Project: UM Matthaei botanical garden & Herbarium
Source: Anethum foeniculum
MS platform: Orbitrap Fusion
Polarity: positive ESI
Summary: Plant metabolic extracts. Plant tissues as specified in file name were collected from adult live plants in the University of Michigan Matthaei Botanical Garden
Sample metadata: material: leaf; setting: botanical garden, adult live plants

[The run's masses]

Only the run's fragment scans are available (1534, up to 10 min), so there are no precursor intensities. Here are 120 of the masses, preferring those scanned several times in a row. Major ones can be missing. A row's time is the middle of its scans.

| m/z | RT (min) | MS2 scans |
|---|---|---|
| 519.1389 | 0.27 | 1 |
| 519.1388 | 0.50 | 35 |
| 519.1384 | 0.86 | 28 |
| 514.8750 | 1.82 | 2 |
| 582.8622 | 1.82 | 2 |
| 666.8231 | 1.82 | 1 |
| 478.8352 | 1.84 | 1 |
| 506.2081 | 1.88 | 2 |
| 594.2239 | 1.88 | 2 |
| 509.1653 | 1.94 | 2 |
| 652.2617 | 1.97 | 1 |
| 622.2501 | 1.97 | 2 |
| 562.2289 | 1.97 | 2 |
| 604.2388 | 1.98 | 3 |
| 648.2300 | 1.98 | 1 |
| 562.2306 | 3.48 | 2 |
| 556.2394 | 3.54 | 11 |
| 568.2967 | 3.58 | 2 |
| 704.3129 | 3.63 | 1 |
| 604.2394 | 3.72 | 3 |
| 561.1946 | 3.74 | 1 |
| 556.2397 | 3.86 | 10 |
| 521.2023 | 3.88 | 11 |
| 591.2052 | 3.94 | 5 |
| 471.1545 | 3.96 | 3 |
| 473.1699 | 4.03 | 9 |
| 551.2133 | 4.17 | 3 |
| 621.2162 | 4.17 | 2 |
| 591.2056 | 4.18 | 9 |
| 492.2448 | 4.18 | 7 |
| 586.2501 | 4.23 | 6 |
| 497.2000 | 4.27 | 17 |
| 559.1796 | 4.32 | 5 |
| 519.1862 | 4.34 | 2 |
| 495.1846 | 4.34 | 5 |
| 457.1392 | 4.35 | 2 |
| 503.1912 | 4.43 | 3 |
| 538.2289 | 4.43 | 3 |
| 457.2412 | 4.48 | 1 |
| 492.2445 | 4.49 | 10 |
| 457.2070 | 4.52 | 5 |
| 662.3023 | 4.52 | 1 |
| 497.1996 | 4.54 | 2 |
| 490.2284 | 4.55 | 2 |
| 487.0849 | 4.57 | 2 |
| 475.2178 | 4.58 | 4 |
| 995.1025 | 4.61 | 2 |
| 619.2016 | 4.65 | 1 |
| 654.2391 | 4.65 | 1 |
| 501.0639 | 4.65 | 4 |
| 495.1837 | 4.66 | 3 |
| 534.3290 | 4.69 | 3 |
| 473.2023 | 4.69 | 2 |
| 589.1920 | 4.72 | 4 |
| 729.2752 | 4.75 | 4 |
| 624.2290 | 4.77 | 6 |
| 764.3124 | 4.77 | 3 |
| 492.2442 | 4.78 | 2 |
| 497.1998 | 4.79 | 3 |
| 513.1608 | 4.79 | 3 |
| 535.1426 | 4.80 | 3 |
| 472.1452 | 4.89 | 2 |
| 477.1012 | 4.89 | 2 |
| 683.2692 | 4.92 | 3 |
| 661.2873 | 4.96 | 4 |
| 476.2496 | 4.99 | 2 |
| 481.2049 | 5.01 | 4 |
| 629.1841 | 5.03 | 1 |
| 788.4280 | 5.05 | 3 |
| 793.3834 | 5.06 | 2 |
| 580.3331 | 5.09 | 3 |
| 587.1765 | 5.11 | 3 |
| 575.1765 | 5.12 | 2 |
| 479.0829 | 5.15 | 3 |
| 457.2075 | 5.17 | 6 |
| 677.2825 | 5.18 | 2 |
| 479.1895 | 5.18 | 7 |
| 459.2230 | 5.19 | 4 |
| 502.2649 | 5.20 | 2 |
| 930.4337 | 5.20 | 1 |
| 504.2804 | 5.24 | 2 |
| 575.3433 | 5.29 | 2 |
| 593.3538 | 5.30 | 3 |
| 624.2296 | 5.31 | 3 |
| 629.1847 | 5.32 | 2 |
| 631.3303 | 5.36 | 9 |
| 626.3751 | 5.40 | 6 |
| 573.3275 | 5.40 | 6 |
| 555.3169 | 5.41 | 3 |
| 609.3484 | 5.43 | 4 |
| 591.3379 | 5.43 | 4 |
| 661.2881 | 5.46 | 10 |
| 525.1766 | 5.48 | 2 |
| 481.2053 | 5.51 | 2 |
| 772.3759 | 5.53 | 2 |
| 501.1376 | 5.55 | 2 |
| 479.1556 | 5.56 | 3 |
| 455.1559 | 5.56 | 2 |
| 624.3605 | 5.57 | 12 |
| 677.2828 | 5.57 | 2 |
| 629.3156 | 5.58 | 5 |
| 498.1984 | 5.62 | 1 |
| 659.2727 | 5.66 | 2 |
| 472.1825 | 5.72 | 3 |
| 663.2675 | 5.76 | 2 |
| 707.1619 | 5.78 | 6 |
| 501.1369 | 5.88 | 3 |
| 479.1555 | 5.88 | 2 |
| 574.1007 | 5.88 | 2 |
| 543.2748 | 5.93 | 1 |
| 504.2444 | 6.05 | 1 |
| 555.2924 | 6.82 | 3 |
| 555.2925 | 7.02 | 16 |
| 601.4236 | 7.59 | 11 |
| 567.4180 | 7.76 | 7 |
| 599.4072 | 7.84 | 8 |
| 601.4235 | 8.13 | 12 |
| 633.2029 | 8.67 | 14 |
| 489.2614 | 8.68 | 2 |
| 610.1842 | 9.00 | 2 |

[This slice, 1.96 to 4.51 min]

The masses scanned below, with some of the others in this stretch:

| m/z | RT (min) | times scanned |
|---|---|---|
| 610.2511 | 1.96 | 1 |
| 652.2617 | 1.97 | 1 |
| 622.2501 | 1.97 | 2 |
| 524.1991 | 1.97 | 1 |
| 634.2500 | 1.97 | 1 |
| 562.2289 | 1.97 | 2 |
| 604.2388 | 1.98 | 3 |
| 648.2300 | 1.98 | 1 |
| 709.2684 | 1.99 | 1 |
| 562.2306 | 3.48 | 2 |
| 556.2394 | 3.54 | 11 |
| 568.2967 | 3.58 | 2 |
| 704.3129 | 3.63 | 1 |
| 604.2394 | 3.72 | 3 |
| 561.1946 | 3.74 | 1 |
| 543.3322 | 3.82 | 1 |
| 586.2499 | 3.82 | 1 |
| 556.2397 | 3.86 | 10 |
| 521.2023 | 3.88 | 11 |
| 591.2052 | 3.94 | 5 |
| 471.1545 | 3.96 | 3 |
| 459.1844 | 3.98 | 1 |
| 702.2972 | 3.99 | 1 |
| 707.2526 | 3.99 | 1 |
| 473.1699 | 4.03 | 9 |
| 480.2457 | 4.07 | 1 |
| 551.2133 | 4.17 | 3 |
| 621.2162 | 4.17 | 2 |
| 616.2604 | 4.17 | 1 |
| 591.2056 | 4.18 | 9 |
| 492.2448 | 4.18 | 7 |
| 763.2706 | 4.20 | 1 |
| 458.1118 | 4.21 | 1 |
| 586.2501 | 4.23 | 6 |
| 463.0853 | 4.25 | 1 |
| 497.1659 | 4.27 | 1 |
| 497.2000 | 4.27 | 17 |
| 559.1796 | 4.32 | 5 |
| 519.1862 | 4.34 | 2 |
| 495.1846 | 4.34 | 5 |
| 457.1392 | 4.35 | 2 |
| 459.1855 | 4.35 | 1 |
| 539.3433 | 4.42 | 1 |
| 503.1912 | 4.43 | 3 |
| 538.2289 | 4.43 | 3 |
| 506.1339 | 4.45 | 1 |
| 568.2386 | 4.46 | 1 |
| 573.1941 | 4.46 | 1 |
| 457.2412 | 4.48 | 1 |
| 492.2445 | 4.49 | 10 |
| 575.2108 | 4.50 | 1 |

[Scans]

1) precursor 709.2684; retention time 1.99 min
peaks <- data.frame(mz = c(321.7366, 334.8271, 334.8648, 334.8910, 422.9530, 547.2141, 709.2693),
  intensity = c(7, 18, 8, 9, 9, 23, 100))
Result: Likely Secoisolariciresinol diglucoside, COc1cc(CC(COC2OC(CO)C(O)C(O)C2O)C(COC2OC(CO)C(O)C(O)C2O)Cc2ccc(O)c(OC)c2)ccc1O or a close isomer (C32H46O16, [M+Na]+).

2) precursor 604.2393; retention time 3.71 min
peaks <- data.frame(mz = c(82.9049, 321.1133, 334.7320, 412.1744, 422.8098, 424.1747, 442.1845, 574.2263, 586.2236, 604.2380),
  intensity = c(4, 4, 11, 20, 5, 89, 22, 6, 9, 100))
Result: Fragments: 574.2263 C29H36NO11+, 424.1747 C24H26NO6+, 412.1744 C23H26NO6+. Ion formula probably C30H38NO12+.

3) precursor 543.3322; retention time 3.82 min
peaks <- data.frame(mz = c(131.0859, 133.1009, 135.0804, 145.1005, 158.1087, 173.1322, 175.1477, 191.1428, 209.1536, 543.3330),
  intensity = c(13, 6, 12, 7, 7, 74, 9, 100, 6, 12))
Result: Ranked ion formulas (unconfirmed): C32H47O7+ 0.86. The first would be C32H46O7 as [M+H]+. Low-mass fragments fit 173.1322 C13H17+, 145.1005 C11H13+, 133.1009 C10H13+, 131.0859 C10H11+.

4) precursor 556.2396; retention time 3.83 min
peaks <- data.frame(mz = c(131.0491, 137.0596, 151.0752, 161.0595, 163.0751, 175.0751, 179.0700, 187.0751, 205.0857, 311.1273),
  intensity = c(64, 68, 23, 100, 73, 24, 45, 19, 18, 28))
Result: [M+NH4]+ of C26H34O12; a weak lead is COc1cc(C(OC2OC(CO)C(O)C(O)C2O)C(CO)Oc2ccc(C=CCO)cc2OC)ccc1O or something close to it.

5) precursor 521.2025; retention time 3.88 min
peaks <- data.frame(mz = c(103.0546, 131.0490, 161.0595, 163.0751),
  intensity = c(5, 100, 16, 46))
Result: Appears at about the same time as scan 4, and the two masses fit one molecule, C26H34O12, as [M+NH4]+ there and [M+H-H2O]+ here. That would make the ion C26H33O11+.

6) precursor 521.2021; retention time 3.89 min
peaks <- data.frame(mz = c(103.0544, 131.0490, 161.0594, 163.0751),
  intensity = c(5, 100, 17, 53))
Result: Elutes with scan 4, and the two masses fit one molecule, C26H34O12, as [M+NH4]+ there and [M+H-H2O]+ here. The ion is then C26H33O11+.

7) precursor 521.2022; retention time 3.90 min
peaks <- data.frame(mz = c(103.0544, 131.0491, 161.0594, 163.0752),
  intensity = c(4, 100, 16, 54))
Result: Appears at about the same time as scan 4, and the two masses fit one molecule, C26H34O12, as [M+NH4]+ there and [M+H-H2O]+ here. So this ion is probably C26H33O11+.

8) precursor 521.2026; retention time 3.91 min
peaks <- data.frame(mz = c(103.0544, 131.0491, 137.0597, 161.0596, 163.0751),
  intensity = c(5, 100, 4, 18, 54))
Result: Comes out with scan 4, and together they fit one molecule, C26H34O12, as [M+NH4]+ there and [M+H-H2O]+ here. That would make the ion C26H33O11+.

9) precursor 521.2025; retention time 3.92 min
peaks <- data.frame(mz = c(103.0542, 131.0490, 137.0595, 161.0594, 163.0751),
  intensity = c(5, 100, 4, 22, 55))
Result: Appears at about the same time as scan 4, and the two masses fit one molecule, C26H34O12, as [M+NH4]+ there and [M+H-H2O]+ here. That would make the ion C26H33O11+.

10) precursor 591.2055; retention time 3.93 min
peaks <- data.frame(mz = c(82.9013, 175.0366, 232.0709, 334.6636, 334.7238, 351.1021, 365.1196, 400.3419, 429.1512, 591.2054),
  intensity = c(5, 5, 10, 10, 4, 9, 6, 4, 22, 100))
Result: Likely formula C27H36O13 ([M+Na]+, ion C27H36NaO13+).
Ranked candidates for C27H36O13 [M+Na]+:
Citrusin B, COc1cc(C(O)C(CO)Oc2c(OC)cc(C=CCO)cc2OC)ccc1OC1OC(CO)C(O)C(O)C1O (0.20)
Guaiacylglycerol beta-sinapyl ether 7-O-glucoside, COc1cc(C(OC2OC(CO)C(O)C(O)C2O)C(CO)Oc2c(OC)cc(C=CCO)cc2OC)ccc1O (0.19)
COc1cc(C(O)C(COC2OC(CO)C(O)C(O)C2O)Oc2c(OC)cc(C=CCO)cc2OC)ccc1O (0.04)
something else (0.57)

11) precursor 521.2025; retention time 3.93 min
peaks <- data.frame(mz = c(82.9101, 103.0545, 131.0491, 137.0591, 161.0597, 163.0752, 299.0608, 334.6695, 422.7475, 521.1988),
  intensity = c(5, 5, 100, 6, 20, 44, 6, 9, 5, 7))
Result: Comes out with scan 4, and the two masses fit one molecule, C26H34O12, as [M+NH4]+ there and [M+H-H2O]+ here. So this ion is probably C26H33O11+.

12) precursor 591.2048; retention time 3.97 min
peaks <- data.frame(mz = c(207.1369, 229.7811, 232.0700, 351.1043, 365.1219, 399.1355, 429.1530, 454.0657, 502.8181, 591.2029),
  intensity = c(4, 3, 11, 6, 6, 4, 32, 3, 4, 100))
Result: Likely formula C27H36O13 ([M+Na]+, ion C27H36NaO13+).
Ranked candidates for C27H36O13 [M+Na]+:
Citrusin B, COc1cc(C(O)C(CO)Oc2c(OC)cc(C=CCO)cc2OC)ccc1OC1OC(CO)C(O)C(O)C1O (0.21)
Guaiacylglycerol beta-sinapyl ether 7-O-glucoside, COc1cc(C(OC2OC(CO)C(O)C(O)C2O)C(CO)Oc2c(OC)cc(C=CCO)cc2OC)ccc1O (0.19)
COc1cc(C(O)C(COC2OC(CO)C(O)C(O)C2O)Oc2c(OC)cc(C=CCO)cc2OC)ccc1O (0.04)
something else (0.56)

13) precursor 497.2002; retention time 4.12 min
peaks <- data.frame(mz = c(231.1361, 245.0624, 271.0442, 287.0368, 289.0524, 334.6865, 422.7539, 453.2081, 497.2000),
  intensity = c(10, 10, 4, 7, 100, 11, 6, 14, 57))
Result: Assigned ions: 453.2081 C21H34NaO9+, 289.0524 C9H14NaO9+, 231.1361 C13H20NaO2+. Likely formula C22H34O11 ([M+Na]+, ion C22H34NaO11+).

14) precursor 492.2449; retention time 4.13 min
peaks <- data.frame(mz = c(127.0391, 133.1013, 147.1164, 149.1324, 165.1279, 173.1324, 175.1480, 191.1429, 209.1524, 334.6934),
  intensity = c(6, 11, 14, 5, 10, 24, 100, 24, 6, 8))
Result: Fragment formulas: 191.1429 C13H19O+, 175.1480 C13H19+. Likely formula C22H34O11 ([M+NH4]+, ion C22H38NO11+).

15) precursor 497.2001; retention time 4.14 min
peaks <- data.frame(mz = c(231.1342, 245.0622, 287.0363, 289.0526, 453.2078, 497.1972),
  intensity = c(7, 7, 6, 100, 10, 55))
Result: Likely formula C22H34O11 ([M+Na]+, ion C22H34NaO11+).

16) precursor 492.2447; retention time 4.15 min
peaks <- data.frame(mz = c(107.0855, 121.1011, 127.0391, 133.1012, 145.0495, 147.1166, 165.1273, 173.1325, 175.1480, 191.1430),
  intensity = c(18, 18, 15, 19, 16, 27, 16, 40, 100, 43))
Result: Fragments: 191.1430 C13H19O+, 175.1480 C13H19+, 173.1325 C13H17+. Likely formula C22H34O11 ([M+NH4]+, ion C22H38NO11+).

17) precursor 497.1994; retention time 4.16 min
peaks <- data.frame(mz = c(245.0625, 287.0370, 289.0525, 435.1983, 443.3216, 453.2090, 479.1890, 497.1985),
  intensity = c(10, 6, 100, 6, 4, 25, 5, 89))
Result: Likely formula C22H34O11 ([M+Na]+, ion C22H34NaO11+).

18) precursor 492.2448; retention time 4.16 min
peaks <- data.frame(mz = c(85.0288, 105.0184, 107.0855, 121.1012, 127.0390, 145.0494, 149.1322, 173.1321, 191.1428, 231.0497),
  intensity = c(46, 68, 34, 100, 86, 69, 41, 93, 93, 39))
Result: Assigned product ions: 191.1428 C13H19O+, 173.1321 C13H17+, 121.1012 C9H13+. Likely formula C22H34O11 ([M+NH4]+, ion C22H38NO11+).

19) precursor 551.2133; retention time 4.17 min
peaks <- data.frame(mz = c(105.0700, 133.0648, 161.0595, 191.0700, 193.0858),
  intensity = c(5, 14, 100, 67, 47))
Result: Peaks explained: 191.0700 C11H11O3+, 161.0595 C10H9O2+. Level 3: related to the [M+H-H2O]+ ion of a known compound, COc1ccc(C(OC2OC(CO)C(O)C(O)C2O)C(CO)Oc2ccc(C=CCO)cc2OC)cc1O, with +CH2O (+30.0106 Da). Ion formula C27H35O12+. The scaffold is a hypothesis.

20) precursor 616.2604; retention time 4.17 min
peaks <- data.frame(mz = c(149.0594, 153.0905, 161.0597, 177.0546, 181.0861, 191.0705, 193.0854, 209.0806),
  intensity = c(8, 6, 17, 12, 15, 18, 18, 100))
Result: [M+NH4]+ of C28H38O14; a weak lead is COc1cc(C=CCO)cc(OC)c1OC(CO)C(O)c1cc(OC)c(OC2OC(CO)C(O)C(O)C2O)c(OC)c1 or something close to it. Class: Lignan glycosides.
Ranked candidates for C28H38O14 [M+NH4]+:
COc1cc(C=CCO)cc(OC)c1OC(CO)C(O)c1cc(OC)c(OC2OC(CO)C(O)C(O)C2O)c(OC)c1 (0.11)
COc1cc(C(O)C(COC2OC(CO)C(O)C(O)C2O)Oc2c(OC)cc(C=CCO)cc2OC)cc(OC)c1O (0.09)
COc1cc(C(O)C(CO)Oc2c(OC)cc(C=CCOC3OC(CO)C(O)C(O)C3O)cc2OC)cc(OC)c1O (0.04)
COc1cc(C(O)C(COC2C(O)OC(CO)C(O)C2O)Oc2c(OC)cc(C=CCO)cc2OC)cc(OC)c1O (0.03)
something else (0.73)

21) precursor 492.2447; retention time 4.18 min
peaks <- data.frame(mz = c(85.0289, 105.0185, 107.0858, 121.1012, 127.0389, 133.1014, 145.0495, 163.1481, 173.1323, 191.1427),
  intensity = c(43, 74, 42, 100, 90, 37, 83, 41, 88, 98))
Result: Assigned product ions: 191.1427 C13H19O+, 127.0389 C6H7O3+, 121.1012 C9H13+. Likely formula C22H34O11 ([M+NH4]+, ion C22H38NO11+).

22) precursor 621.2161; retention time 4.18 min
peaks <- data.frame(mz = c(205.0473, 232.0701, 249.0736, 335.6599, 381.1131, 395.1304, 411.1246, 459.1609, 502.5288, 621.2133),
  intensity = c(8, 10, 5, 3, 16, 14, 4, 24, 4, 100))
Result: Comes out with scan 20, and the two masses fit one molecule, C28H38O14, as [M+NH4]+ there and [M+Na]+ here. The ion is then C28H38NaO14+.
Ranked candidates for C28H38O14 [M+Na]+:
COc1cc(C=CCO)cc(OC)c1OC(CO)C(O)c1cc(OC)c(OC2OC(CO)C(O)C(O)C2O)c(OC)c1 (0.44)
COc1cc(C(O)C(COC2OC(CO)C(O)C(O)C2O)Oc2c(OC)cc(CC=CO)cc2OC)cc(OC)c1O (0.04)
COc1cc(OC(CO)C(O)c2cc(OC)c(OC3OC(CO)C(O)C(O)C3O)c(OC)c2)c(OC)cc1C=CCO (0.04)
something else (0.48)

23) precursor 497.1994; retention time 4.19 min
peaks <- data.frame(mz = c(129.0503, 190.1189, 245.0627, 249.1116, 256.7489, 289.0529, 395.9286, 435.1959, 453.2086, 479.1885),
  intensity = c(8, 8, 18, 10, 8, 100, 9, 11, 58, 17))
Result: Fragment formulas: 453.2086 C21H34NaO9+, 289.0529 C9H14NaO9+. Likely formula C22H34O11 ([M+Na]+, ion C22H34NaO11+).

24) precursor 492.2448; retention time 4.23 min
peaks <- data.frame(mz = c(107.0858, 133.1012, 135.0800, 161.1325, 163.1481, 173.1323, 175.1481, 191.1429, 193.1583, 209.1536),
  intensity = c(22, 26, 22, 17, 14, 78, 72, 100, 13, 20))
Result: Likely formula C22H34O11 ([M+NH4]+, ion C22H38NO11+).

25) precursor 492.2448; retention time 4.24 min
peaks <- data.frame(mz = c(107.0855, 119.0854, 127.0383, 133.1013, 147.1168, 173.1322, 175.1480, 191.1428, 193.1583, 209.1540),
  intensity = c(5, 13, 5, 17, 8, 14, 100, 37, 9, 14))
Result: Likely formula C22H34O11 ([M+NH4]+, ion C22H38NO11+).

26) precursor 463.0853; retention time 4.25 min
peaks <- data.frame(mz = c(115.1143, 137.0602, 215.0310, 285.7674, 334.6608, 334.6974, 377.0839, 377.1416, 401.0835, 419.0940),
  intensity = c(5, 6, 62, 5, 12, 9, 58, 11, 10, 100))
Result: Ranked ion formulas (unconfirmed): C19H20NaO12+ 0.54; C14H24O15P+ 0.41. The first would be C19H20O12 as [M+Na]+. Neutral losses: C3H2O3 to 377.0839.

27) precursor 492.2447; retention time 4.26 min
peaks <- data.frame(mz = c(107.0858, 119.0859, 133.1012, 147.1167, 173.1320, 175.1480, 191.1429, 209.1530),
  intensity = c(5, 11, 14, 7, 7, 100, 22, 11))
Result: Likely formula C22H34O11 ([M+NH4]+, ion C22H38NO11+).

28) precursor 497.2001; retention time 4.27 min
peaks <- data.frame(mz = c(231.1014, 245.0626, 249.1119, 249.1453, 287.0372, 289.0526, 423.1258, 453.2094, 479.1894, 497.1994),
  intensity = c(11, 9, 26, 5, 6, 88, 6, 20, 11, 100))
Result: Peaks explained: 479.1894 C22H32NaO10+, 453.2094 C21H34NaO9+, 289.0526 C9H14NaO9+, 249.1119 C14H17O4+, 245.0626 C8H14NaO7+, 231.1014 C14H15O3+. Likely formula C22H34O11 ([M+Na]+, ion C22H34NaO11+).

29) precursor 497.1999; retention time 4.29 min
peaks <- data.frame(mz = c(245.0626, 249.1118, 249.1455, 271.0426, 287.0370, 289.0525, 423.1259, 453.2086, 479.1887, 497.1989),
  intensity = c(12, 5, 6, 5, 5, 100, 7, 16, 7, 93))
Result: Likely formula C22H34O11 ([M+Na]+, ion C22H34NaO11+).

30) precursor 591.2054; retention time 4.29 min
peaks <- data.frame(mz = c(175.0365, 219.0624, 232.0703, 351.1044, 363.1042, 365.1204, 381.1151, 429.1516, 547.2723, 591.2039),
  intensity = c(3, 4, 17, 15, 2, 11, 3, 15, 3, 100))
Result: [M+Na]+ of C27H36O13; a weak lead is Citrusin B, COc1cc(C(O)C(CO)Oc2c(OC)cc(C=CCO)cc2OC)ccc1OC1OC(CO)C(O)C(O)C1O or something close to it. Class: Lignan glycosides.

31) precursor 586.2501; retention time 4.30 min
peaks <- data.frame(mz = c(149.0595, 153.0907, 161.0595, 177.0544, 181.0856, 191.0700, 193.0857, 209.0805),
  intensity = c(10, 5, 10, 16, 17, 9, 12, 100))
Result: Appears at about the same time as scan 30, and together they fit one molecule, C27H36O13, as [M+Na]+ there and [M+NH4]+ here. [M+NH4]+ of C27H36O13; a weak lead is Citrusin B, COc1cc(C(O)C(CO)Oc2c(OC)cc(C=CCO)cc2OC)ccc1OC1OC(CO)C(O)C(O)C1O or something close to it.
Ranked candidates for C27H36O13 [M+NH4]+:
Citrusin B, COc1cc(C(O)C(CO)Oc2c(OC)cc(C=CCO)cc2OC)ccc1OC1OC(CO)C(O)C(O)C1O (0.30)
Guaiacylglycerol beta-sinapyl ether 7-O-glucoside, COc1cc(C(OC2OC(CO)C(O)C(O)C2O)C(CO)Oc2c(OC)cc(C=CCO)cc2OC)ccc1O (0.11)
COc1cc(C(O)C(CO)Oc2c(OC)cc(C=CCOC3OC(CO)C(O)C(O)C3O)cc2OC)ccc1O (0.03)
something else (0.56)

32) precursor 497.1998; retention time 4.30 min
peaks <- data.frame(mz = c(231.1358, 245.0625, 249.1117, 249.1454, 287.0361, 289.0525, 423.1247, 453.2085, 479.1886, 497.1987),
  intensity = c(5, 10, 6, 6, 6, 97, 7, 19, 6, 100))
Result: Assigned ions: 479.1886 C22H32NaO10+, 453.2085 C21H34NaO9+, 423.1247 C18H24NaO10+, 289.0525 C9H14NaO9+, 249.1117 C14H17O4+, 245.0625 C8H14NaO7+. Likely formula C22H34O11 ([M+Na]+, ion C22H34NaO11+).

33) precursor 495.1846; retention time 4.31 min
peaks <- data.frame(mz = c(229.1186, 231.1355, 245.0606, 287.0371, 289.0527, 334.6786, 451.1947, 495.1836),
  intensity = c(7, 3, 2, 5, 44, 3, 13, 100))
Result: Likely formula C22H32O11 ([M+Na]+, ion C22H32NaO11+). Class: Prenol lipids.

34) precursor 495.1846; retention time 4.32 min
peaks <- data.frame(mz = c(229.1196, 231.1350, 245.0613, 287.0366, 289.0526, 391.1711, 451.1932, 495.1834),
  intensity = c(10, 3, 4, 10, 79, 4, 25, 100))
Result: Likely formula C22H32O11 ([M+Na]+, ion C22H32NaO11+).

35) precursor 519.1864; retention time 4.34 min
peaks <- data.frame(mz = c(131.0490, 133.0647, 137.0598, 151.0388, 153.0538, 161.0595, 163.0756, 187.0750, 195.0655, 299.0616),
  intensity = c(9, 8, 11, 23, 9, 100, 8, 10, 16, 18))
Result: Assigned ions: 299.0616 C9H15O11+, 195.0655 C10H11O4+, 161.0595 C10H9O2+, 151.0388 C8H7O3+. Ion formula C26H31O11+; adduct and structure open.

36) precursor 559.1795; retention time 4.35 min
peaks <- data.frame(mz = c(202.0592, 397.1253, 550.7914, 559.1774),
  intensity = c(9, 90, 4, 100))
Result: Ion formula C26H32NaO12+; adduct and structure open.
Ranked candidates for C26H32O12 [M+Na]+:
CC(C)(O)CCc1c(OC2OC(CO)C(O)C(O)C2O)cc(O)c2c1OC(c1ccc(O)cc1)C(O)C2=O (0.27)
CC(C)(O)CCc1c(OC2OC(CO)C(O)C(O)C2O)cc2c(c1O)C(=O)C(O)C(c1ccc(O)cc1)O2 (0.05)
something else (0.68)

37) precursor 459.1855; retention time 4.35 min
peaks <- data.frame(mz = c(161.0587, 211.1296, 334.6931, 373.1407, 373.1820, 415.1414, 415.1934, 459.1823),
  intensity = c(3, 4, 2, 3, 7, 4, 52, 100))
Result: Likely formula C19H32O11 ([M+Na]+, ion C19H32NaO11+).

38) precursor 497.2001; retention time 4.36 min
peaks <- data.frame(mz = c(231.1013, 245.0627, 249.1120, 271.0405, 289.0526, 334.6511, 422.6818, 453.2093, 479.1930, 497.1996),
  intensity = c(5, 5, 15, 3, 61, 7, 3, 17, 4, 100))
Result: Fragments: 453.2093 C21H34NaO9+, 289.0526 C9H14NaO9+, 249.1120 C14H17O4+, 245.0627 C8H14NaO7+, 231.1013 C14H15O3+. Likely formula C22H34O11 ([M+Na]+, ion C22H34NaO11+).

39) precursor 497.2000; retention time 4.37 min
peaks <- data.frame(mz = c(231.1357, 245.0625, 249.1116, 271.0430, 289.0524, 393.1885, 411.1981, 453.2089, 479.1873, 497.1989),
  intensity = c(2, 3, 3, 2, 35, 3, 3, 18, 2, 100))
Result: Assigned ions: 453.2089 C21H34NaO9+, 411.1981 C19H32NaO8+, 393.1885 C19H30NaO7+, 289.0524 C9H14NaO9+, 249.1116 C14H17O4+, 245.0625 C8H14NaO7+. Likely formula C22H34O11 ([M+Na]+, ion C22H34NaO11+).

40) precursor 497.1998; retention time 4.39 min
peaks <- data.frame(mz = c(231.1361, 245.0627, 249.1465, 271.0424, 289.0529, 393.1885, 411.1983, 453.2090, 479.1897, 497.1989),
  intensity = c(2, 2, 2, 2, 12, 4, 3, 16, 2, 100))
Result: Likely formula C22H34O11 ([M+Na]+, ion C22H34NaO11+).

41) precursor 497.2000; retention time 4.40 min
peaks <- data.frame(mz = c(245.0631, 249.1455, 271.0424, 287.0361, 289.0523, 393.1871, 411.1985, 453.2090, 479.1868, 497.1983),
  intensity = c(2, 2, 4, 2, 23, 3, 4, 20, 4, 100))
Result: Likely formula C22H34O11 ([M+Na]+, ion C22H34NaO11+).

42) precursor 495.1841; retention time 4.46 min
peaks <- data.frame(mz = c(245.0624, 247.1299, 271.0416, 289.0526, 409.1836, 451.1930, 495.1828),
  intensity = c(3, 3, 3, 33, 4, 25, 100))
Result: Likely formula C22H32O11 ([M+Na]+, ion C22H32NaO11+).

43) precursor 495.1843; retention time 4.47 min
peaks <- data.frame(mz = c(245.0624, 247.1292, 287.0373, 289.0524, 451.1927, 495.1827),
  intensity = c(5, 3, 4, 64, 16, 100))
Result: Assigned product ions: 451.1927 C21H32NaO9+, 289.0524 C9H14NaO9+, 287.0373 C9H12NaO9+, 245.0624 C8H14NaO7+. Likely formula C22H32O11 ([M+Na]+, ion C22H32NaO11+).

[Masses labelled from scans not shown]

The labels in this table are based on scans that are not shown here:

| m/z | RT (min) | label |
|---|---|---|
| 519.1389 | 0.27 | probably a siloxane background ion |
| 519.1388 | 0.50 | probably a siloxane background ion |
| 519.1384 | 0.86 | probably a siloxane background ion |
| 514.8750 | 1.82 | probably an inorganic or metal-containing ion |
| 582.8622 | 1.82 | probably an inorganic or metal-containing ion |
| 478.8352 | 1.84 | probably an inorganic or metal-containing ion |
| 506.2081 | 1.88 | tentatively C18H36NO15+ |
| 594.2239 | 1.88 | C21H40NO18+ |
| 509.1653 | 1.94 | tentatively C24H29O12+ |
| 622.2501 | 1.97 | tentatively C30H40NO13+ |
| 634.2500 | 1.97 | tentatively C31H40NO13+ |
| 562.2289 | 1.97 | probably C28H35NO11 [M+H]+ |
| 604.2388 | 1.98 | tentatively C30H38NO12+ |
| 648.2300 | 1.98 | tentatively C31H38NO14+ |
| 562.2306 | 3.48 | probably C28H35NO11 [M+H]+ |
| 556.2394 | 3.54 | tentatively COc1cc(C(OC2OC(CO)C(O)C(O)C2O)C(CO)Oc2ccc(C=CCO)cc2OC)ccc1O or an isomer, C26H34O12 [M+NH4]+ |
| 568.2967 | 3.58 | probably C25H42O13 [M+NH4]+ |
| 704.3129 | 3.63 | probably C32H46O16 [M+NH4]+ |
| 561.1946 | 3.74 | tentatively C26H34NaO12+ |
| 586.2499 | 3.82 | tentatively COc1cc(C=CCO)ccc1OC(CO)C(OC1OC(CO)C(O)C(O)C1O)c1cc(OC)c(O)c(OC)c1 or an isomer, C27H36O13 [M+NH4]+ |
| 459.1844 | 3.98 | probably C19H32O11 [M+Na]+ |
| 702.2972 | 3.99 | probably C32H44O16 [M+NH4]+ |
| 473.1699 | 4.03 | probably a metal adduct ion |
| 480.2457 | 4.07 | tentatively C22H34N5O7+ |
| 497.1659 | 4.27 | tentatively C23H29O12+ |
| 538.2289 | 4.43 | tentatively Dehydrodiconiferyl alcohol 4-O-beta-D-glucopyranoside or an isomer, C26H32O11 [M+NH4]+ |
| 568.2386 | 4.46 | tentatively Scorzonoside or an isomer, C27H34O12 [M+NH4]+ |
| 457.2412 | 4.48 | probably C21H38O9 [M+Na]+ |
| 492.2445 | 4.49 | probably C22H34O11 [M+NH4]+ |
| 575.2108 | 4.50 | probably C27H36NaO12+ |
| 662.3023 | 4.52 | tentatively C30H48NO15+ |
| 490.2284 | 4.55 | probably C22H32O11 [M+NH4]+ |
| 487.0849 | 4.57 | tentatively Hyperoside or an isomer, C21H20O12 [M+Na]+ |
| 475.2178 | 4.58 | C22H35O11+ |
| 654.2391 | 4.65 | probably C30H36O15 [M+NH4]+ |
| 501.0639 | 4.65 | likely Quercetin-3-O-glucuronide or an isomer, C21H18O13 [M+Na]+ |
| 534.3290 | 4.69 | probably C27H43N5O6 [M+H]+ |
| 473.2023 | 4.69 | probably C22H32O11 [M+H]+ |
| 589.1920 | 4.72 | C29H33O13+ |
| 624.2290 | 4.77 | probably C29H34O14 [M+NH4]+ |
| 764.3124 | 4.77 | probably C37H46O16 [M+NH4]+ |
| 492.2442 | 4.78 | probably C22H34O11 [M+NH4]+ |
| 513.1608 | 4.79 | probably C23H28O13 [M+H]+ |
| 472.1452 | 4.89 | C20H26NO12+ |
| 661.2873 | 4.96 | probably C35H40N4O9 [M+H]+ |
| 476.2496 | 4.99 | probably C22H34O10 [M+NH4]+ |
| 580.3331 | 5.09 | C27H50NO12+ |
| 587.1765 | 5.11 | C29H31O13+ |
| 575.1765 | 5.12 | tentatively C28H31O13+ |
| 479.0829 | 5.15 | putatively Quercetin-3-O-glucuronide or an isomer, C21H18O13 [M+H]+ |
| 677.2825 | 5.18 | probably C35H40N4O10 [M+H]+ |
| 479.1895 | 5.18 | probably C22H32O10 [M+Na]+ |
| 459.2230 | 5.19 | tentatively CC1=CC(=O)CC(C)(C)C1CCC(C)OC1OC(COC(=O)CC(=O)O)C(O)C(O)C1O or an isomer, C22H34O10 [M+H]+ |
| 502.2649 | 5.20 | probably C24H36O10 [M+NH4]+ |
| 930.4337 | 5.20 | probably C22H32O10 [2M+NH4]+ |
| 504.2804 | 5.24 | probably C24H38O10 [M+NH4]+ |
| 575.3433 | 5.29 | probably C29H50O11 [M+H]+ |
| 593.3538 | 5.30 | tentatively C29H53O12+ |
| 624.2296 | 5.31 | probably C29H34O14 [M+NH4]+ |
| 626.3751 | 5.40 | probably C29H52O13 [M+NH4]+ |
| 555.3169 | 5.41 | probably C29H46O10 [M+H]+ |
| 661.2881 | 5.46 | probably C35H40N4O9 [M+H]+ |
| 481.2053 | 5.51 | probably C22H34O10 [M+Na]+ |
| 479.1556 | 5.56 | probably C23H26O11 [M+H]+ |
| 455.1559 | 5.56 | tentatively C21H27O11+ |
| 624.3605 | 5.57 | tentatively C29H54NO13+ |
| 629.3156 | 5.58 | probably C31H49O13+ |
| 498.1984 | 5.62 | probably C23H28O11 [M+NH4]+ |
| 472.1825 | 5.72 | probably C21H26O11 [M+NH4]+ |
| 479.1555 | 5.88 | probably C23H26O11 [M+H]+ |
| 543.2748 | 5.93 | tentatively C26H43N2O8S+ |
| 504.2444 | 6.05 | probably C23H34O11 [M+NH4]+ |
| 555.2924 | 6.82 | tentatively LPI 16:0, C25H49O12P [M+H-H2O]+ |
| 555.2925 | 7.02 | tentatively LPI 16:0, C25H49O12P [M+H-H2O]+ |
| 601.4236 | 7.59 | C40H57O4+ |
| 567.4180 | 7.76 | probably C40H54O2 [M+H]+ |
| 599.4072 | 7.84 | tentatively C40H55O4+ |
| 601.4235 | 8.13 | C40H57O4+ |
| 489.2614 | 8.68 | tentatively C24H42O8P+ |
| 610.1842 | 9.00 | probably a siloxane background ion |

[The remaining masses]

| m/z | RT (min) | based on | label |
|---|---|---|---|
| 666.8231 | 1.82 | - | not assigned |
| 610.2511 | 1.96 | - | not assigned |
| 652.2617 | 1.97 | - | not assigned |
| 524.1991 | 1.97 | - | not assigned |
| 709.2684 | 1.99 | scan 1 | likely Secoisolariciresinol diglucoside or an isomer, C32H46O16 [M+Na]+ |
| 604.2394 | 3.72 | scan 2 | tentatively C30H38NO12+ |
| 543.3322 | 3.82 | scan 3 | not assigned |
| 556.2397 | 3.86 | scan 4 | tentatively COc1cc(C(OC2OC(CO)C(O)C(O)C2O)C(CO)Oc2ccc(C=CCO)cc2OC)ccc1O or an isomer, C26H34O12 [M+NH4]+ |
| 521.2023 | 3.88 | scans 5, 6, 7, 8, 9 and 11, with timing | probably [M+H-H2O]+ of the molecule that gives 556.2397 (C26H34O12) |
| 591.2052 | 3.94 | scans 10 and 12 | probably C27H36O13 [M+Na]+ |
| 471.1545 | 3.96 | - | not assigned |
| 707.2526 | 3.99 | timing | probably [M+Na]+ of the molecule that gives 702.2972 (C32H44O16) |
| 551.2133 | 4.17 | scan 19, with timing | probably [M+H-H2O]+ of the molecule that gives 586.2501 (tentatively Citrusin B or an isomer) |
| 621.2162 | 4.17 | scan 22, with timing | probably [M+Na]+ of the molecule that gives 616.2604 (C28H38O14) |
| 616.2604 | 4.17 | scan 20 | tentatively COc1cc(C=CCO)cc(OC)c1OC(CO)C(O)c1cc(OC)c(OC2OC(CO)C(O)C(O)C2O)c(OC)c1 or an isomer, C28H38O14 [M+NH4]+ |
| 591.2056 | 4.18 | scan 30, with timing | probably [M+Na]+ of the molecule that gives 586.2501 (tentatively Citrusin B or an isomer) |
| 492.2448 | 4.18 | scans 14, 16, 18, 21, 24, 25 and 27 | probably C22H34O11 [M+NH4]+ |
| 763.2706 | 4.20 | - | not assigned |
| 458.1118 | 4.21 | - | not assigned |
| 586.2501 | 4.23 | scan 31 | tentatively Citrusin B or an isomer, C27H36O13 [M+NH4]+ |
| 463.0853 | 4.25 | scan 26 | not assigned |
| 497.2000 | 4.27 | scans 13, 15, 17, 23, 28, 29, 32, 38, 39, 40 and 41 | probably C22H34O11 [M+Na]+ |
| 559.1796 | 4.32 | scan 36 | C26H32NaO12+ |
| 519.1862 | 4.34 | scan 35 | C26H31O11+ |
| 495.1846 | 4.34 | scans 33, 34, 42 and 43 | probably C22H32O11 [M+Na]+ |
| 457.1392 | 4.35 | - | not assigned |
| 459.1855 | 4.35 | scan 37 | probably C19H32O11 [M+Na]+ |
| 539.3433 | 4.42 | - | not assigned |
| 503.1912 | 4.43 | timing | probably [M+H-H2O]+ of the molecule that gives 538.2289 (C26H32O11) |
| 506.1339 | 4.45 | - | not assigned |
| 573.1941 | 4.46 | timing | probably [M+Na]+ of the molecule that gives 568.2386 (tentatively Scorzonoside or an isomer) |
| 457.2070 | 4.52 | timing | probably [M+H-H2O]+ of the molecule that gives 492.2445 (C22H34O11) |
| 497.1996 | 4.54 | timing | probably [M+Na]+ of the molecule that gives 492.2445 (C22H34O11) |
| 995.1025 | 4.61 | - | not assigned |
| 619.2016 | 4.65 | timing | probably [M+H-H2O]+ of the molecule that gives 654.2391 (C30H36O15) |
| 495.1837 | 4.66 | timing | probably [M+Na]+ of the molecule that gives 473.2023 (C22H32O11) |
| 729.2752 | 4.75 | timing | probably [M+H-H2O]+ of the molecule that gives 764.3124 (C37H46O16) |
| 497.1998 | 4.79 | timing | probably [M+Na]+ of the molecule that gives 492.2442 (C22H34O11) |
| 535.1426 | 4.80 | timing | probably [M+Na]+ of the molecule that gives 513.1608 (C23H28O13) |
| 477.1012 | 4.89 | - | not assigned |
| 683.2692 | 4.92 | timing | probably [M+Na]+ of the molecule that gives 661.2873 (C35H40N4O9) |
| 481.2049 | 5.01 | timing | probably [M+Na]+ of the molecule that gives 476.2496 (C22H34O10) |
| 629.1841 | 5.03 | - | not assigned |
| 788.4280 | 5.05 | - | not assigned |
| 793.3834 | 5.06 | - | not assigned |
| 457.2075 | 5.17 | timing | probably [M+H]+ of the molecule that gives 479.1895 (C22H32O10) |
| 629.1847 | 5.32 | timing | probably [M+Na]+ of the molecule that gives 624.2296 (C29H34O14) |
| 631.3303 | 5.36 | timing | probably [M+Na]+ of the molecule that gives 626.3751 (C29H52O13) |
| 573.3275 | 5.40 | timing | probably [M+H-2H2O]+ of the molecule that gives 626.3751 (C29H52O13) |
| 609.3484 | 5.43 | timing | probably [M+H]+ of the molecule that gives 626.3751 (C29H52O13) |
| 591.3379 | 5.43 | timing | probably [M+H-H2O]+ of the molecule that gives 626.3751 (C29H52O13) |
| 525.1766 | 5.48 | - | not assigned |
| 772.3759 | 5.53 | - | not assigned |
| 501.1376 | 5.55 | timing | probably [M+Na]+ of the molecule that gives 479.1556 (C23H26O11) |
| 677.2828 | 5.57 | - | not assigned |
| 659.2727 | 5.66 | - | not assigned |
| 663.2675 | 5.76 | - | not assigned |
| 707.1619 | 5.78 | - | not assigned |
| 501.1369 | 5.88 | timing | probably [M+Na]+ of the molecule that gives 479.1555 (C23H26O11) |
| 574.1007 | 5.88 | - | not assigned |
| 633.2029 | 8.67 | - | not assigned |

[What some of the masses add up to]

- At 3.86 min, 2 masses probably come from one molecule, tentatively COc1cc(C(OC2OC(CO)C(O)C(O)C2O)C(CO)Oc2ccc(C=CCO)cc2OC)ccc1O or an isomer (C26H34O12): 556.2397 [M+NH4]+ and 521.2023 [M+H-H2O]+.
- At 3.99 min, 2 masses probably come from one molecule, C32H44O16: 702.2972 [M+NH4]+ and 707.2526 [M+Na]+.
- At 4.17 min, 2 masses probably come from one molecule, tentatively COc1cc(C=CCO)cc(OC)c1OC(CO)C(O)c1cc(OC)c(OC2OC(CO)C(O)C(O)C2O)c(OC)c1 or an isomer (C28H38O14): 616.2604 [M+NH4]+ and 621.2162 [M+Na]+.
- At 4.23 min, 3 masses probably come from one molecule, tentatively Citrusin B or an isomer (C27H36O13): 586.2501 [M+NH4]+, 591.2056 [M+Na]+ and 551.2133 [M+H-H2O]+.
- At 4.43 min, 2 masses probably come from one molecule, tentatively Dehydrodiconiferyl alcohol 4-O-beta-D-glucopyranoside or an isomer (C26H32O11): 538.2289 [M+NH4]+ and 503.1912 [M+H-H2O]+.
- At 4.46 min, 2 masses probably come from one molecule, tentatively Scorzonoside or an isomer (C27H34O12): 568.2386 [M+NH4]+ and 573.1941 [M+Na]+.
- At 4.49 min, 3 masses probably come from one molecule, C22H34O11: 492.2445 [M+NH4]+, 497.1996 [M+Na]+ and 457.2070 [M+H-H2O]+.
- At 4.65 min, 2 masses probably come from one molecule, C30H36O15: 654.2391 [M+NH4]+ and 619.2016 [M+H-H2O]+.
- At 4.69 min, 2 masses probably come from one molecule, C22H32O11: 473.2023 [M+H]+ and 495.1837 [M+Na]+.
- At 4.77 min, 2 masses probably come from one molecule, C37H46O16: 764.3124 [M+NH4]+ and 729.2752 [M+H-H2O]+.
- At 4.78 min, 2 masses probably come from one molecule, C22H34O11: 492.2442 [M+NH4]+ and 497.1998 [M+Na]+.
- At 4.79 min, 2 masses probably come from one molecule, C23H28O13: 513.1608 [M+H]+ and 535.1426 [M+Na]+.
- At 4.96 min, 2 masses probably come from one molecule, C35H40N4O9: 661.2873 [M+H]+ and 683.2692 [M+Na]+.
- At 4.99 min, 2 masses probably come from one molecule, C22H34O10: 476.2496 [M+NH4]+ and 481.2049 [M+Na]+.
- At 5.18 min, 2 masses probably come from one molecule, C22H32O10: 479.1895 [M+Na]+ and 457.2075 [M+H]+.
- At 5.31 min, 2 masses probably come from one molecule, C29H34O14: 624.2296 [M+NH4]+ and 629.1847 [M+Na]+.
- At 5.40 min, 5 masses probably come from one molecule, C29H52O13: 626.3751 [M+NH4]+, 609.3484 [M+H]+, 631.3303 [M+Na]+, 591.3379 [M+H-H2O]+ and 573.3275 [M+H-2H2O]+.
- At 5.56 min, 2 masses probably come from one molecule, C23H26O11: 479.1556 [M+H]+ and 501.1376 [M+Na]+.
- At 5.88 min, 2 masses probably come from one molecule, C23H26O11: 479.1555 [M+H]+ and 501.1369 [M+Na]+.